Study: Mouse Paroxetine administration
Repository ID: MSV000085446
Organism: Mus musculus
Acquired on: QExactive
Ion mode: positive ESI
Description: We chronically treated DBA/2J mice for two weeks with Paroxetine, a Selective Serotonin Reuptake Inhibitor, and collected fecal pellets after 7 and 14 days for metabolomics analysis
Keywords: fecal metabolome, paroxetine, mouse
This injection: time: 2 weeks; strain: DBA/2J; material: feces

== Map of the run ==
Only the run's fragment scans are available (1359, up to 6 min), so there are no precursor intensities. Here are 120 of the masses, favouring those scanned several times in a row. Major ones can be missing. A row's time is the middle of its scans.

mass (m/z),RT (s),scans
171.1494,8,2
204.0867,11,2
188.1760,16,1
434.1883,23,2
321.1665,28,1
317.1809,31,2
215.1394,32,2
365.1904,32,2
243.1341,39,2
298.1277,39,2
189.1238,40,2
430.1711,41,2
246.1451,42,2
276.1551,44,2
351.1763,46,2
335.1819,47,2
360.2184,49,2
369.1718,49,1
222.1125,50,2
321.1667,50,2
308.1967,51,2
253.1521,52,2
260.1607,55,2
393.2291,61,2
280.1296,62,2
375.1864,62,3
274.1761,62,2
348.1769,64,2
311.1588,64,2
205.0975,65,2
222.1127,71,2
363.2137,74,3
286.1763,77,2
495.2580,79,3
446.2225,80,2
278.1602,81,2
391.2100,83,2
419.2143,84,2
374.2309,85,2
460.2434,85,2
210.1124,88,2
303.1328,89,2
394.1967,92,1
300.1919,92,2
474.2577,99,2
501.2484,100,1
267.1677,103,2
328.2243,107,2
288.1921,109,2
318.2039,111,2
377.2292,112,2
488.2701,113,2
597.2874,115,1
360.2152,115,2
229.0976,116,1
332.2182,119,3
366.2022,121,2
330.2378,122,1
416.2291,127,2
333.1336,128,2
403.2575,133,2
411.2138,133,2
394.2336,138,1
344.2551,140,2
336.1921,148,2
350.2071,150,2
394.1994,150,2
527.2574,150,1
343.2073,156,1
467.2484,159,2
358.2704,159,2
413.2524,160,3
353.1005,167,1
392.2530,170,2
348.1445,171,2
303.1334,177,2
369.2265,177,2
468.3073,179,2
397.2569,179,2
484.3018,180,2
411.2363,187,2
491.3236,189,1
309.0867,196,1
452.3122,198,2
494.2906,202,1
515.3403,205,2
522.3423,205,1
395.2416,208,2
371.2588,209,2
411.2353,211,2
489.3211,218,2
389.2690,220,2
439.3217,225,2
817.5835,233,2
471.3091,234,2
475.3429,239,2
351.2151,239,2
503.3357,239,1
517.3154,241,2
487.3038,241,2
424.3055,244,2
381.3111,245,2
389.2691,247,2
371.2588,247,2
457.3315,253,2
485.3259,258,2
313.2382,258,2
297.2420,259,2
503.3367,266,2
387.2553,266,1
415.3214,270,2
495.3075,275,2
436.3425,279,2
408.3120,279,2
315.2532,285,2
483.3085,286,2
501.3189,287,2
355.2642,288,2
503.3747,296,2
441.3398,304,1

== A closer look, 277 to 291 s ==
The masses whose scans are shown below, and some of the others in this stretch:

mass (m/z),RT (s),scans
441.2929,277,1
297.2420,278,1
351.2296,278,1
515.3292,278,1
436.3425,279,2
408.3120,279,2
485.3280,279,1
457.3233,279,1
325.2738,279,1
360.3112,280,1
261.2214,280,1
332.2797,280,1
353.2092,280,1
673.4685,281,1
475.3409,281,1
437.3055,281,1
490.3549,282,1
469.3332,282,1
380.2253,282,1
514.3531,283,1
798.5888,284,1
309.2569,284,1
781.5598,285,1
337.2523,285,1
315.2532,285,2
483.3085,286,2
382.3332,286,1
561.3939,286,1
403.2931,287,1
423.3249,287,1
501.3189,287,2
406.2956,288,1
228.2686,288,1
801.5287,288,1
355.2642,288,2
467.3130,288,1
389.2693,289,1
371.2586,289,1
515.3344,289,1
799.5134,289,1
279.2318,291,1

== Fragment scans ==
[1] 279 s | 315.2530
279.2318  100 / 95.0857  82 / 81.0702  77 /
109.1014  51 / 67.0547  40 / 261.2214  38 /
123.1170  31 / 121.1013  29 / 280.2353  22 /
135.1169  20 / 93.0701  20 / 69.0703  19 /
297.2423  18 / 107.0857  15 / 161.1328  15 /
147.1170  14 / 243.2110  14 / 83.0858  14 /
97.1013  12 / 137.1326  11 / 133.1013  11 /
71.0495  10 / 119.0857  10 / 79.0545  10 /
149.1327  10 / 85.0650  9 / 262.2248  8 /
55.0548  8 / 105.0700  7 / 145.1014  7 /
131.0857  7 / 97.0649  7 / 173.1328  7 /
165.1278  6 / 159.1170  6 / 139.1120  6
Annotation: Ion C18H35O4+, likely [M+H]+ of C18H34O4; structure open.
Fragment ions: 55.0548 C4H7+; 67.0547 C5H7+; 69.0703 C5H9+; 71.0495 C4H7O+; 79.0545 C6H7+; 81.0702 C6H9+; 83.0858 C6H11+; 85.0650 C5H9O+; 93.0701 C7H9+; 95.0857 C7H11+; 97.0649 C6H9O+; 97.1013 C7H13+; 105.0700 C8H9+; 107.0857 C8H11+; 109.1014 C8H13+; 119.0857 C9H11+; 121.1013 C9H13+; 123.1170 C9H15+ (loss of C9H20O4); 131.0857 C10H11+; 133.1013 C10H13+; 135.1169 C10H15+; 137.1326 C10H17+ (loss of C8H18O4); 139.1120 C9H15O+ (loss of C9H20O3); 145.1014 C11H13+; 147.1170 C11H15+; 149.1327 C11H17+; 159.1170 C12H15+; 161.1328 C12H17+; 165.1278 C11H17O+; 173.1328 C13H17+; 243.2110 C18H27+; 261.2214 C18H29O+ (loss of 3 H2O); 279.2318 C18H31O2+ (loss of 2 H2O); 297.2423 C18H33O3+ (loss of H2O)
Chance of each structure for C18H34O4 [M+H]+: 18-hydroxy-(9,10)-epoxy-octadecanoate, O=C(O)CCCCCCCC1OC1CCCCCCCCO 10%; none of these 90%

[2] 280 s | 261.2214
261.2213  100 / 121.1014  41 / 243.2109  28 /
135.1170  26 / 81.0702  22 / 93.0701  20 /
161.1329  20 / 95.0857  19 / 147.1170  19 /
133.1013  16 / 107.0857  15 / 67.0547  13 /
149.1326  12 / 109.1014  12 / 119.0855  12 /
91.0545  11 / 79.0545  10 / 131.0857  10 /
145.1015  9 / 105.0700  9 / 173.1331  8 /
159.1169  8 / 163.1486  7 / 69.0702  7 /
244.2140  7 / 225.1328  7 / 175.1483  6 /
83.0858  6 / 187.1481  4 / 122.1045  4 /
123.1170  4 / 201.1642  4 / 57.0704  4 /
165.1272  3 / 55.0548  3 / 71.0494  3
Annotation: The ion is C18H29O+.
Fragment ions: 55.0548 C4H7+; 57.0704 C4H9+; 67.0547 C5H7+ (loss of C13H22O); 69.0702 C5H9+ (loss of C13H20O); 71.0494 C4H7O+ (loss of C14H22); 79.0545 C6H7+ (loss of C12H22O); 81.0702 C6H9+ (loss of C12H20O); 83.0858 C6H11+ (loss of C12H18O); 91.0545 C7H7+ (loss of C11H22O); 93.0701 C7H9+ (loss of C11H20O); 95.0857 C7H11+ (loss of C11H18O); 105.0700 C8H9+ (loss of C10H20O); 107.0857 C8H11+ (loss of C10H18O); 109.1014 C8H13+ (loss of C10H16O); 119.0855 C9H11+ (loss of C9H18O); 121.1014 C9H13+ (loss of C9H16O); 123.1170 C9H15+ (loss of C9H14O); 131.0857 C10H11+ (loss of C8H18O); 133.1013 C10H13+ (loss of C8H16O); 135.1170 C10H15+ (loss of C8H14O); 145.1015 C11H13+ (loss of C7H16O); 147.1170 C11H15+ (loss of C7H14O); 149.1326 C11H17+ (loss of C7H12O); 159.1169 C12H15+ (loss of C6H14O); 161.1329 C12H17+ (loss of C6H12O); 163.1486 C12H19+ (loss of C6H10O); 165.1272 C11H17O+ (loss of C7H12); 173.1331 C13H17+ (loss of C5H12O); 175.1483 C13H19+ (loss of C5H10O); 187.1481 C14H19+ (loss of C4H10O); 201.1642 C15H21+ (loss of C3H8O); 243.2109 C18H27+ (loss of H2O); 261.2213 precursor

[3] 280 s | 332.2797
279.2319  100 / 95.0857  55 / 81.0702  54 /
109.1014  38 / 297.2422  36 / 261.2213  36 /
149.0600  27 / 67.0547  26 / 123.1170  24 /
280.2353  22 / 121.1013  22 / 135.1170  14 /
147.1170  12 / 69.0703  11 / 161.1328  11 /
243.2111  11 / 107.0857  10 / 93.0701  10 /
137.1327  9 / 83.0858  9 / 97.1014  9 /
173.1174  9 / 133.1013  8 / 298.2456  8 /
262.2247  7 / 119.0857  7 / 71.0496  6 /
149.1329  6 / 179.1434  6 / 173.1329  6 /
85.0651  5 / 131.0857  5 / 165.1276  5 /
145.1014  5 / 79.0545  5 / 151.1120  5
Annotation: Ion C18H38NO4+, likely [M+NH4]+ of C18H34O4; structure open.
Fragment ions: 67.0547 C5H7+; 69.0703 C5H9+; 71.0496 C4H7O+; 79.0545 C6H7+; 81.0702 C6H9+; 83.0858 C6H11+; 85.0651 C5H9O+; 93.0701 C7H9+; 95.0857 C7H11+; 97.1014 C7H13+; 107.0857 C8H11+; 109.1014 C8H13+; 119.0857 C9H11+; 121.1013 C9H13+; 123.1170 C9H15+; 131.0857 C10H11+; 133.1013 C10H13+; 135.1170 C10H15+; 137.1327 C10H17+; 145.1014 C11H13+; 147.1170 C11H15+; 149.1329 C11H17+; 151.1120 C10H15O+; 161.1328 C12H17+; 165.1276 C11H17O+; 173.1174 C9H17O3+ (loss of C9H21NO); 173.1329 C13H17+; 179.1434 C12H19O+; 243.2111 C18H27+; 261.2213 C18H29O+; 279.2319 C18H31O2+ (loss of 2 H2O + NH3); 297.2422 C18H33O3+ (loss of H2O + NH3)

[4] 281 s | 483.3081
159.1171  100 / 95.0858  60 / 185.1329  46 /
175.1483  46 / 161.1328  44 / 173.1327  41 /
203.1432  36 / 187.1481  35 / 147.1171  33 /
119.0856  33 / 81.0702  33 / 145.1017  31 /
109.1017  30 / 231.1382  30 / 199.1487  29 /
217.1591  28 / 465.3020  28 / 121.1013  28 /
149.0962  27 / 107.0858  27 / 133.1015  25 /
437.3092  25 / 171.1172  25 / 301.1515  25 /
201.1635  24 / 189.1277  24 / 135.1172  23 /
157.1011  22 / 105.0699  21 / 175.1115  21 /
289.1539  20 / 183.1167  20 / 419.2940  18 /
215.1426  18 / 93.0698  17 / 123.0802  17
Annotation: The ion is C30H43O5+.
Fragment ions: 81.0702 C6H9+; 93.0698 C7H9+; 95.0858 C7H11+; 105.0699 C8H9+; 107.0858 C8H11+; 109.1017 C8H13+; 119.0856 C9H11+; 121.1013 C9H13+; 123.0802 C8H11O+; 133.1015 C10H13+; 135.1172 C10H15+; 145.1017 C11H13+; 147.1171 C11H15+; 149.0962 C10H13O+; 157.1011 C12H13+; 159.1171 C12H15+; 161.1328 C12H17+; 171.1172 C13H15+; 173.1327 C13H17+; 175.1115 C12H15O+; 175.1483 C13H19+; 183.1167 C14H15+; 185.1329 C14H17+; 187.1481 C14H19+; 189.1277 C13H17O+; 199.1487 C15H19+; 201.1635 C15H21+; 203.1432 C14H19O+; 215.1426 C15H19O+; 217.1591 C15H21O+; 231.1382 C15H19O2+; 419.2940 C29H39O2+ (loss of CH2O2 + H2O); 465.3020 C30H41O4+ (loss of H2O)

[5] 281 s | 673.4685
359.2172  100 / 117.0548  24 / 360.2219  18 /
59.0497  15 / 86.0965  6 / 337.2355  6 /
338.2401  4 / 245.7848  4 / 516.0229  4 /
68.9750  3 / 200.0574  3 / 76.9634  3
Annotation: Low-mass fragments fit 117.0548 C5H9O3+, 86.0965 C5H12N+, 59.0497 C3H7O+.

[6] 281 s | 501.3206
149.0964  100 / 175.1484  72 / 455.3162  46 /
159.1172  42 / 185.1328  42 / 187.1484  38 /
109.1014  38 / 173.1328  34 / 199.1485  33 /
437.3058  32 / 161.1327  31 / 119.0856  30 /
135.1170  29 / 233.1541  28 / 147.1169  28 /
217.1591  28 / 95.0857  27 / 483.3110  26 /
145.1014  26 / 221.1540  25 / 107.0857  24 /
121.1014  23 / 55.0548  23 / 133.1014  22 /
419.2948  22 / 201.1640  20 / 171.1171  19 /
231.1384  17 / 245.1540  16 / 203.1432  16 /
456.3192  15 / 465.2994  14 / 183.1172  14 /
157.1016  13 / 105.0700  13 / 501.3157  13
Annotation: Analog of ilexgeninA (CC1CCC2(C(=O)O)CCC3(C)C(=CCC4C5(C)CCC(O)C(C)(C(=O)O)C5CCC43C)C2C1(C)O); mass difference -2.0157, -H2. (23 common, 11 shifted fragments) Likely C30H44O6, observed as [M+H]+. The scaffold is a hypothesis.
Fragment ions: 95.0857 C7H11+; 105.0700 C8H9+; 107.0857 C8H11+; 109.1014 C8H13+; 119.0856 C9H11+; 121.1014 C9H13+; 133.1014 C10H13+; 135.1170 C10H15+; 145.1014 C11H13+; 147.1169 C11H15+; 157.1016 C12H13+; 159.1172 C12H15+; 161.1327 C12H17+; 171.1171 C13H15+; 173.1328 C13H17+; 175.1484 C13H19+; 183.1172 C14H15+; 185.1328 C14H17+; 187.1484 C14H19+; 199.1485 C15H19+; 201.1640 C15H21+; 217.1591 C15H21O+; 221.1540 C14H21O2+; 245.1540 C16H21O2+; 419.2948 C29H39O2+; 437.3058 C29H41O3+ (loss of CH2O2 + H2O); 465.2994 C30H41O4+ (loss of 2 H2O); 483.3110 C30H43O5+ (loss of H2O)

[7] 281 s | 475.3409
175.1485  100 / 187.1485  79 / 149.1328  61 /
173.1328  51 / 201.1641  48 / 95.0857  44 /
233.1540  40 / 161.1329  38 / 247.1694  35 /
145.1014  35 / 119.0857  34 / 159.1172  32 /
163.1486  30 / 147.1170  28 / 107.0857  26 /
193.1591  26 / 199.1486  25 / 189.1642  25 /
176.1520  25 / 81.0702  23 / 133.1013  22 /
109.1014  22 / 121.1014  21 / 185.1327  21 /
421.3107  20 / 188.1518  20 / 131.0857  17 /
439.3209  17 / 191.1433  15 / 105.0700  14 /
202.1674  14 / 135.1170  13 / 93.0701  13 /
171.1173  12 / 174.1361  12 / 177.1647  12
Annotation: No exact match. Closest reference: ilexgeninA, CC1CCC2(C(=O)O)CCC3(C)C(=CCC4C5(C)CCC(O)C(C)(C(=O)O)C5CCC43C)C2C1(C)O ([M+H]+ 503.3367), shifted by -27.9949 (-CO). 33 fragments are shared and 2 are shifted. Formula C29H46O5, [M+H]+. The scaffold is a hypothesis.
Fragment ions: 81.0702 C6H9+; 93.0701 C7H9+; 95.0857 C7H11+; 105.0700 C8H9+; 107.0857 C8H11+; 109.1014 C8H13+; 119.0857 C9H11+; 121.1014 C9H13+; 131.0857 C10H11+; 133.1013 C10H13+; 135.1170 C10H15+; 145.1014 C11H13+; 147.1170 C11H15+; 149.1328 C11H17+; 159.1172 C12H15+; 161.1329 C12H17+; 163.1486 C12H19+; 171.1173 C13H15+; 173.1328 C13H17+; 175.1485 C13H19+; 177.1647 C13H21+; 185.1327 C14H17+; 187.1485 C14H19+; 189.1642 C14H21+; 191.1433 C13H19O+; 193.1591 C13H21O+; 199.1486 C15H19+; 201.1641 C15H21+; 247.1694 C16H23O2+; 421.3107 C29H41O2+ (loss of 3 H2O); 439.3209 C29H43O3+ (loss of 2 H2O)

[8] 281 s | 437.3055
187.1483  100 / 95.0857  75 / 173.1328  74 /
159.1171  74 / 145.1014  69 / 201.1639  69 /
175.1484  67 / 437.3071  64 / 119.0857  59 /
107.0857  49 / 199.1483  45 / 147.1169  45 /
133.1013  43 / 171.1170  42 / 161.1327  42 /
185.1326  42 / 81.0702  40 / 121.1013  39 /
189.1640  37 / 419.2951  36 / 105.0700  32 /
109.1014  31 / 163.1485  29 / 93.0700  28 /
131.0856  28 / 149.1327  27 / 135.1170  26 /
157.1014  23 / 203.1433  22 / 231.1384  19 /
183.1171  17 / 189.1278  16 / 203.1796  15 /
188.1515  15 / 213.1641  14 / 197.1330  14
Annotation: The ion is C29H41O3+.
Fragment ions: 81.0702 C6H9+; 93.0700 C7H9+; 95.0857 C7H11+; 105.0700 C8H9+; 107.0857 C8H11+; 109.1014 C8H13+; 119.0857 C9H11+; 121.1013 C9H13+; 131.0856 C10H11+; 133.1013 C10H13+; 135.1170 C10H15+; 145.1014 C11H13+; 147.1169 C11H15+; 149.1327 C11H17+; 157.1014 C12H13+; 159.1171 C12H15+; 161.1327 C12H17+; 163.1485 C12H19+; 171.1170 C13H15+; 173.1328 C13H17+; 175.1484 C13H19+; 183.1171 C14H15+; 185.1326 C14H17+; 187.1483 C14H19+; 189.1278 C13H17O+; 189.1640 C14H21+; 197.1330 C15H17+; 199.1483 C15H19+; 201.1639 C15H21+; 203.1433 C14H19O+; 203.1796 C15H23+; 213.1641 C16H21+; 231.1384 C15H19O2+; 419.2951 C29H39O2+ (loss of H2O); 437.3071 precursor

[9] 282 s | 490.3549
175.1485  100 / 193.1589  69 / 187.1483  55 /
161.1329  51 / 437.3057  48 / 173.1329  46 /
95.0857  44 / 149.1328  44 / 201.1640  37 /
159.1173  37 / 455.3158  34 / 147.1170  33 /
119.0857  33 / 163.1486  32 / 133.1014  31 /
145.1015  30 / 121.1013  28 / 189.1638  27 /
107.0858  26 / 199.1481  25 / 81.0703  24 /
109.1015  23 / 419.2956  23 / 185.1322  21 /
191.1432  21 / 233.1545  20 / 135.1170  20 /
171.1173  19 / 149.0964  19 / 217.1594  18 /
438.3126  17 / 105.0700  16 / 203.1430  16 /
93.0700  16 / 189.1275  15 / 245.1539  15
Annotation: Ion C29H48NO5+, likely [M+NH4]+ of C29H44O5; structure open.
Fragment ions: 81.0703 C6H9+; 93.0700 C7H9+; 95.0857 C7H11+; 105.0700 C8H9+; 107.0858 C8H11+; 109.1015 C8H13+; 119.0857 C9H11+; 121.1013 C9H13+; 133.1014 C10H13+; 135.1170 C10H15+; 145.1015 C11H13+; 147.1170 C11H15+; 149.0964 C10H13O+; 149.1328 C11H17+; 159.1173 C12H15+; 161.1329 C12H17+; 163.1486 C12H19+; 171.1173 C13H15+; 173.1329 C13H17+; 175.1485 C13H19+; 185.1322 C14H17+; 187.1483 C14H19+; 189.1275 C13H17O+; 189.1638 C14H21+; 191.1432 C13H19O+; 193.1589 C13H21O+; 199.1481 C15H19+; 201.1640 C15H21+; 203.1430 C14H19O+; 217.1594 C15H21O+; 233.1545 C15H21O2+; 245.1539 C16H21O2+; 419.2956 C29H39O2+; 437.3057 C29H41O3+ (loss of 2 H2O + NH3); 438.3126 C29H42O3+•; 455.3158 C29H43O4+ (loss of H2O + NH3)

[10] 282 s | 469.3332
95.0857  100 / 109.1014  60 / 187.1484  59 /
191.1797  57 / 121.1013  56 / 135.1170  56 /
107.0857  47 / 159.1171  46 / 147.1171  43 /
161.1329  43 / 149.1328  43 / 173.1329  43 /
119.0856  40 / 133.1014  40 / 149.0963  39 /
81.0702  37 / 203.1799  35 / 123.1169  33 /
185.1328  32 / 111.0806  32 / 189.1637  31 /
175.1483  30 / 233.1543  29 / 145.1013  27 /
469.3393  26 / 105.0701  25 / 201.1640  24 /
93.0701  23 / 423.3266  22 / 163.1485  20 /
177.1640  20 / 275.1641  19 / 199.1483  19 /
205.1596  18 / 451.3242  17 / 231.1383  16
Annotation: The ion is C30H45O4+.
Fragment ions: 81.0702 C6H9+; 93.0701 C7H9+; 95.0857 C7H11+; 105.0701 C8H9+; 107.0857 C8H11+; 109.1014 C8H13+; 111.0806 C7H11O+; 119.0856 C9H11+; 121.1013 C9H13+; 123.1169 C9H15+; 133.1014 C10H13+; 135.1170 C10H15+; 145.1013 C11H13+; 147.1171 C11H15+; 149.0963 C10H13O+; 149.1328 C11H17+; 159.1171 C12H15+; 161.1329 C12H17+; 163.1485 C12H19+; 173.1329 C13H17+; 175.1483 C13H19+; 177.1640 C13H21+; 185.1328 C14H17+; 187.1484 C14H19+; 189.1637 C14H21+; 191.1797 C14H23+; 199.1483 C15H19+; 201.1640 C15H21+; 203.1799 C15H23+; 205.1596 C14H21O+; 231.1383 C15H19O2+; 233.1543 C15H21O2+; 275.1641 C17H23O3+ (loss of C13H22O); 423.3266 C29H43O2+ (loss of CH2O2)

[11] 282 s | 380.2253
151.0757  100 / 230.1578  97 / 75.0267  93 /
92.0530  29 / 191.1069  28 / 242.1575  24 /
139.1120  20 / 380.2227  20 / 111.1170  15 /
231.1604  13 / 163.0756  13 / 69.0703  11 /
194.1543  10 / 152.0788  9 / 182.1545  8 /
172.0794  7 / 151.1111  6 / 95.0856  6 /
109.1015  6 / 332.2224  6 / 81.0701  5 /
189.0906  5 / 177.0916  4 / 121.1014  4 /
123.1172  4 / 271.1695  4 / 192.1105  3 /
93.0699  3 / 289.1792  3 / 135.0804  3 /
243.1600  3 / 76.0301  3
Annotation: Ion C21H34NO3S+, likely [M+H]+ of C21H33NO3S; structure open.
Fragment ions: 69.0703 C5H9+; 75.0267 C3H7S+; 81.0701 C6H9+; 92.0530 C3H10NS+; 95.0856 C7H11+; 109.1015 C8H13+; 111.1170 C8H15+; 139.1120 C9H15O+; 151.0757 C9H11O2+; 151.1111 C10H15O+; 163.0756 C10H11O2+; 172.0794 C8H14NOS+; 177.0916 C11H13O2+; 182.1545 C11H20NO+ (loss of C10H14O2S); 189.0906 C12H13O2+ (loss of C9H21NOS); 191.1069 C12H15O2+ (loss of C9H19NOS); 194.1543 C12H20NO+ (loss of C9H14O2S); 230.1578 C12H24NOS+ (loss of C9H10O2); 242.1575 C13H24NOS+ (loss of C8H10O2); 332.2224 C20H30NO3+ (loss of CH4S); 380.2227 precursor
Chance of each structure for C21H33NO3S [M+H]+: CSCCNC(=O)C(C)CCCC1(C)CCc2cc(O)c(C)c(C)c2O1 (in silico) 21%; none of these 79%

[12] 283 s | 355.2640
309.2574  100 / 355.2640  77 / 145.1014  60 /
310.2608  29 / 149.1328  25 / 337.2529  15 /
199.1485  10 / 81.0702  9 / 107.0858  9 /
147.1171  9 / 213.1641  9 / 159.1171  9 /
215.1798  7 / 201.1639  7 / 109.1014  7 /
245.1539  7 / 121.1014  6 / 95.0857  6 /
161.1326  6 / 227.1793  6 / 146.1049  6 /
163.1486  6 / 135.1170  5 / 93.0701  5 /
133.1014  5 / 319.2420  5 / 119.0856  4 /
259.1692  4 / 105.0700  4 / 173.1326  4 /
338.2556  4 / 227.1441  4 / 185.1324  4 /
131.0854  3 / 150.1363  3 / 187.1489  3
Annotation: The ion is C24H35O2+. Possibly formed in the source.
Fragment ions: 81.0702 C6H9+; 93.0701 C7H9+; 95.0857 C7H11+; 105.0700 C8H9+; 107.0858 C8H11+; 109.1014 C8H13+; 119.0856 C9H11+; 121.1014 C9H13+; 133.1014 C10H13+; 135.1170 C10H15+; 145.1014 C11H13+; 147.1171 C11H15+; 149.1328 C11H17+; 159.1171 C12H15+ (loss of C12H20O2); 161.1326 C12H17+ (loss of C12H18O2); 163.1486 C12H19+ (loss of C12H16O2); 199.1485 C15H19+ (loss of C9H16O2); 201.1639 C15H21+ (loss of C9H14O2); 213.1641 C16H21+ (loss of C8H14O2); 215.1798 C16H23+ (loss of C8H12O2); 227.1793 C17H23+ (loss of C7H12O2); 245.1539 C16H21O2+ (loss of C8H14); 259.1692 C17H23O2+ (loss of C7H12); 309.2574 C23H33+ (loss of CH2O2); 319.2420 C24H31+ (loss of 2 H2O); 337.2529 C24H33O+ (loss of H2O); 355.2640 precursor

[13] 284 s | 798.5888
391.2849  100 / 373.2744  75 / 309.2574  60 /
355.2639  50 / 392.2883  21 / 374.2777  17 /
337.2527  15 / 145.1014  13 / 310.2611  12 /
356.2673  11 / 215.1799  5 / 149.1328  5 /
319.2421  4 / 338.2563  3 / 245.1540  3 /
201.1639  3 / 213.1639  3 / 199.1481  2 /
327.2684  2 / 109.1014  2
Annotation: [2M+NH4]+ of C24H38O4; probably 12-Ketolithocholic acid, CC(CCC(=O)O)C1CCC2C3CCC4CC(O)CCC4(C)C3CC(=O)C12C or a near isomer. This ion alone may not settle the call.
Fragment ions: 145.1014 C11H13+; 149.1328 C11H17+; 215.1799 C16H23+; 309.2574 C23H33+; 337.2527 C24H33O+; 355.2639 C24H35O2+; 373.2744 C24H37O3+; 391.2849 C24H39O4+

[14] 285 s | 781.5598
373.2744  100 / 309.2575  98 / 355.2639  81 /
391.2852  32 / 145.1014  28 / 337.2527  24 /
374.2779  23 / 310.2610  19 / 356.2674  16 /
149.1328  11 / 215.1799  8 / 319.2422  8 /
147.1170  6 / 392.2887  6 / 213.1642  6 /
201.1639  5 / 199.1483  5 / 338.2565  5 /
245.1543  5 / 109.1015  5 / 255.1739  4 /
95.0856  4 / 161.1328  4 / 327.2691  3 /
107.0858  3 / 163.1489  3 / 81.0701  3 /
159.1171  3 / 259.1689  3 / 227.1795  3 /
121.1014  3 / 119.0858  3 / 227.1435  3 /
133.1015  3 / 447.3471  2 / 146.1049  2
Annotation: Elutes with scan 13, and together they fit one molecule, C24H38O4, as [2M+NH4]+ there and [2M+H]+ here. The ion is then C48H77O8+.
Fragment ions: 109.1015 C8H13+; 145.1014 C11H13+; 147.1170 C11H15+; 149.1328 C11H17+; 199.1483 C15H19+; 201.1639 C15H21+; 213.1642 C16H21+; 215.1799 C16H23+; 245.1543 C16H21O2+; 255.1739 C18H23O+; 309.2575 C23H33+; 319.2422 C24H31+; 337.2527 C24H33O+; 355.2639 C24H35O2+; 373.2744 C24H37O3+; 391.2852 C24H39O4+

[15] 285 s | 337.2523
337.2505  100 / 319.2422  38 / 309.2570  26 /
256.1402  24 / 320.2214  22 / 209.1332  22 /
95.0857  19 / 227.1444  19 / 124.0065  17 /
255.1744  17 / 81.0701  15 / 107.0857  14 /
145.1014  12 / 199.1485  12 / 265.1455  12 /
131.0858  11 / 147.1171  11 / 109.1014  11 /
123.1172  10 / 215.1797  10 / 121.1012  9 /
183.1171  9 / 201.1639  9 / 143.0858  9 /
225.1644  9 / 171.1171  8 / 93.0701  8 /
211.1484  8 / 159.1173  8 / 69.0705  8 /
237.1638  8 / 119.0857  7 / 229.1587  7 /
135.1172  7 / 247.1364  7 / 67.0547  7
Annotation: Neutral losses: H2O to 319.2422, CO to 309.2570. Low-mass fragments fit 171.1171 C13H15+, 159.1173 C12H15+, 147.1171 C11H15+, 145.1014 C11H13+, 143.0858 C11H11+, 135.1172 C10H15+, 131.0858 C10H11+, 123.1172 C9H15+, 121.1012 C9H13+, 119.0857 C9H11+, 109.1014 C8H13+, 107.0857 C8H11+, 95.0857 C7H11+, 93.0701 C7H9+, 81.0701 C6H9+, 69.0705 C5H9+, 67.0547 C5H7+.

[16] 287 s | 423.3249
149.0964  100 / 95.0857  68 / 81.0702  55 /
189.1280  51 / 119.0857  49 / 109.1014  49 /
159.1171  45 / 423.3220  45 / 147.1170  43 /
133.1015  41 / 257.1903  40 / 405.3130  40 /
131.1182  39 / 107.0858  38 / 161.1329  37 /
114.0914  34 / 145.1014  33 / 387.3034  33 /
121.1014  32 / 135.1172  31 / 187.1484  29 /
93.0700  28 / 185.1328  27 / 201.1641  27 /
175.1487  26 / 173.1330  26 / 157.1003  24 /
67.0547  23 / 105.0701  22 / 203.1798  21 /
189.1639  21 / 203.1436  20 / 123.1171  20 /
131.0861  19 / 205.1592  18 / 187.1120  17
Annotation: The ion is C29H43O2+.
Fragment ions: 67.0547 C5H7+; 81.0702 C6H9+; 93.0700 C7H9+; 95.0857 C7H11+; 105.0701 C8H9+; 107.0858 C8H11+; 109.1014 C8H13+; 119.0857 C9H11+; 121.1014 C9H13+; 123.1171 C9H15+; 131.0861 C10H11+; 133.1015 C10H13+; 135.1172 C10H15+; 145.1014 C11H13+; 147.1170 C11H15+; 149.0964 C10H13O+; 159.1171 C12H15+; 161.1329 C12H17+; 173.1330 C13H17+; 175.1487 C13H19+; 185.1328 C14H17+; 187.1120 C13H15O+; 187.1484 C14H19+; 189.1280 C13H17O+; 189.1639 C14H21+; 201.1641 C15H21+; 203.1436 C14H19O+; 203.1798 C15H23+; 205.1592 C14H21O+; 257.1903 C18H25O+ (loss of C11H18O); 387.3034 C29H39+ (loss of 2 H2O); 423.3220 precursor

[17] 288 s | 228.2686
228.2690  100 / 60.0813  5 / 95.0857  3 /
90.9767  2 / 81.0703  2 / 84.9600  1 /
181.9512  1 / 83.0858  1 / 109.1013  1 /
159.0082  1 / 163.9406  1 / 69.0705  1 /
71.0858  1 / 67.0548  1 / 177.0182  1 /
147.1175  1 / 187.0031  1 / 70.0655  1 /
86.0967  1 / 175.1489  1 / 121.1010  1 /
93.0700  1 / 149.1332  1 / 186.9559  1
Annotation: The ion is C15H34N+.

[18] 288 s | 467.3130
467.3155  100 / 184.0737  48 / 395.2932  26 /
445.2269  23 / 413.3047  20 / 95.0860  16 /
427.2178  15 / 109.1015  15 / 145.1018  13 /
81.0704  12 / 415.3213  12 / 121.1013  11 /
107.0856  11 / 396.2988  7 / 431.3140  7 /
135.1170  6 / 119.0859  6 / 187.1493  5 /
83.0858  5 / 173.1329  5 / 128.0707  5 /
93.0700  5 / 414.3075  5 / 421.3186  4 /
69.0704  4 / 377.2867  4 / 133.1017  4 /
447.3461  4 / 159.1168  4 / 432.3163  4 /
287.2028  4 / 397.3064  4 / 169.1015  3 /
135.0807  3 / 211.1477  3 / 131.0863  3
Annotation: Low-mass fragments fit 173.1329 C13H17+, 169.1015 C13H13+, 159.1168 C12H15+, 145.1018 C11H13+, 135.1170 C10H15+, 133.1017 C10H13+, 131.0863 C10H11+, 121.1013 C9H13+, 119.0859 C9H11+, 109.1015 C8H13+, 107.0856 C8H11+, 95.0860 C7H11+, 93.0700 C7H9+, 83.0858 C6H11+, 81.0704 C6H9+, 69.0704 C5H9+.

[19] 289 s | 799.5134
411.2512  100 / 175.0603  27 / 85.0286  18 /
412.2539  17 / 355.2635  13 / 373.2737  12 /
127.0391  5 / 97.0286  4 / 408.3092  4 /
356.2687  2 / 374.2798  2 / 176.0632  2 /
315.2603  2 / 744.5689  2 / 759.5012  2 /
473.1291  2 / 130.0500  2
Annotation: Best ion formula, uncertain: C48H72NaO8+.
Fragment ions: 85.0286 C4H5O2+; 97.0286 C5H5O2+; 127.0391 C6H7O3+; 175.0603 C7H11O5+; 355.2635 C24H35O2+

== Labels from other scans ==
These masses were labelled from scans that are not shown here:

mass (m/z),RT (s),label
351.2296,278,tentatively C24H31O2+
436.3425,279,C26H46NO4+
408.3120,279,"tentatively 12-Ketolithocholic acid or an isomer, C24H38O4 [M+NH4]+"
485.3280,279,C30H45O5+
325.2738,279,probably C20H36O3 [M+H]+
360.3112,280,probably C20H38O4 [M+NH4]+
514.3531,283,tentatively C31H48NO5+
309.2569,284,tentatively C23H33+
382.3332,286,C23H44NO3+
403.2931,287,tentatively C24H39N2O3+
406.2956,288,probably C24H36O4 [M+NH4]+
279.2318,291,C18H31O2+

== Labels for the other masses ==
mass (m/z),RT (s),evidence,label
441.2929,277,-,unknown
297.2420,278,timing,probably [M+H-H2O]+ of the molecule that gives 332.2797 (C18H34O4)
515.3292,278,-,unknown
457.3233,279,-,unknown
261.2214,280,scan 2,C18H29O+
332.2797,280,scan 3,probably C18H34O4 [M+NH4]+
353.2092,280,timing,probably [M+K]+ of the molecule that gives 332.2797 (C18H34O4)
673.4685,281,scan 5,unknown
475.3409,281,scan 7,probably C29H46O5 [M+H]+
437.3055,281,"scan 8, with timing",probably [M+H-2H2O]+ of the molecule that gives 490.3549 (C29H44O5)
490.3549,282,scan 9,probably C29H44O5 [M+NH4]+
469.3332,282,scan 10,C30H45O4+
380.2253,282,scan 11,probably C21H33NO3S [M+H]+
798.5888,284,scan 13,"likely 12-Ketolithocholic acid or an isomer, C24H38O4 [2M+NH4]+"
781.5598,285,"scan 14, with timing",probably [2M+H]+ of the molecule that gives 798.5888 (likely 12-Ketolithocholic acid or an isomer)
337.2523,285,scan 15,unknown
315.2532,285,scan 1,probably C18H34O4 [M+H]+
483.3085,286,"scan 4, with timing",probably [M+H-H2O]+ of the molecule that gives 501.3189 (C30H44O6)
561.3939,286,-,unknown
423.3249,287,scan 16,C29H43O2+
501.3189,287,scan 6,probably C30H44O6 [M+H]+
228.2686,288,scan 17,probably C15H34N+
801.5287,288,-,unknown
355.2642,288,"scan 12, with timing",probably [M+H-2H2O]+ of the molecule that gives 798.5888 (likely 12-Ketolithocholic acid or an isomer)
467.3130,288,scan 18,unknown
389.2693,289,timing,probably [M+H]+ of the molecule that gives 406.2956 (C24H36O4)
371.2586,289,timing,probably [M+H-H2O]+ of the molecule that gives 406.2956 (C24H36O4)
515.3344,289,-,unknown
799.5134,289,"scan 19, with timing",probably [2M+Na]+ of the molecule that gives 406.2956 (C24H36O4)

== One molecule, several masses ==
- At 280 s, 3 masses probably come from one molecule, C18H34O4: 332.2797 [M+NH4]+, 353.2092 [M+K]+ and 297.2420 [M+H-H2O]+.
- At 282 s, 2 masses probably come from one molecule, C29H44O5: 490.3549 [M+NH4]+ and 437.3055 [M+H-2H2O]+.
- At 284 s, 3 masses probably come from one molecule, likely 12-Ketolithocholic acid or an isomer (C24H38O4): 798.5888 [2M+NH4]+, 355.2642 [M+H-2H2O]+ and 781.5598 [2M+H]+.
- At 287 s, 2 masses probably come from one molecule, C30H44O6: 501.3189 [M+H]+ and 483.3085 [M+H-H2O]+.
- At 288 s, 4 masses probably come from one molecule, C24H36O4: 406.2956 [M+NH4]+, 389.2693 [M+H]+, 371.2586 [M+H-H2O]+ and 799.5134 [2M+Na]+.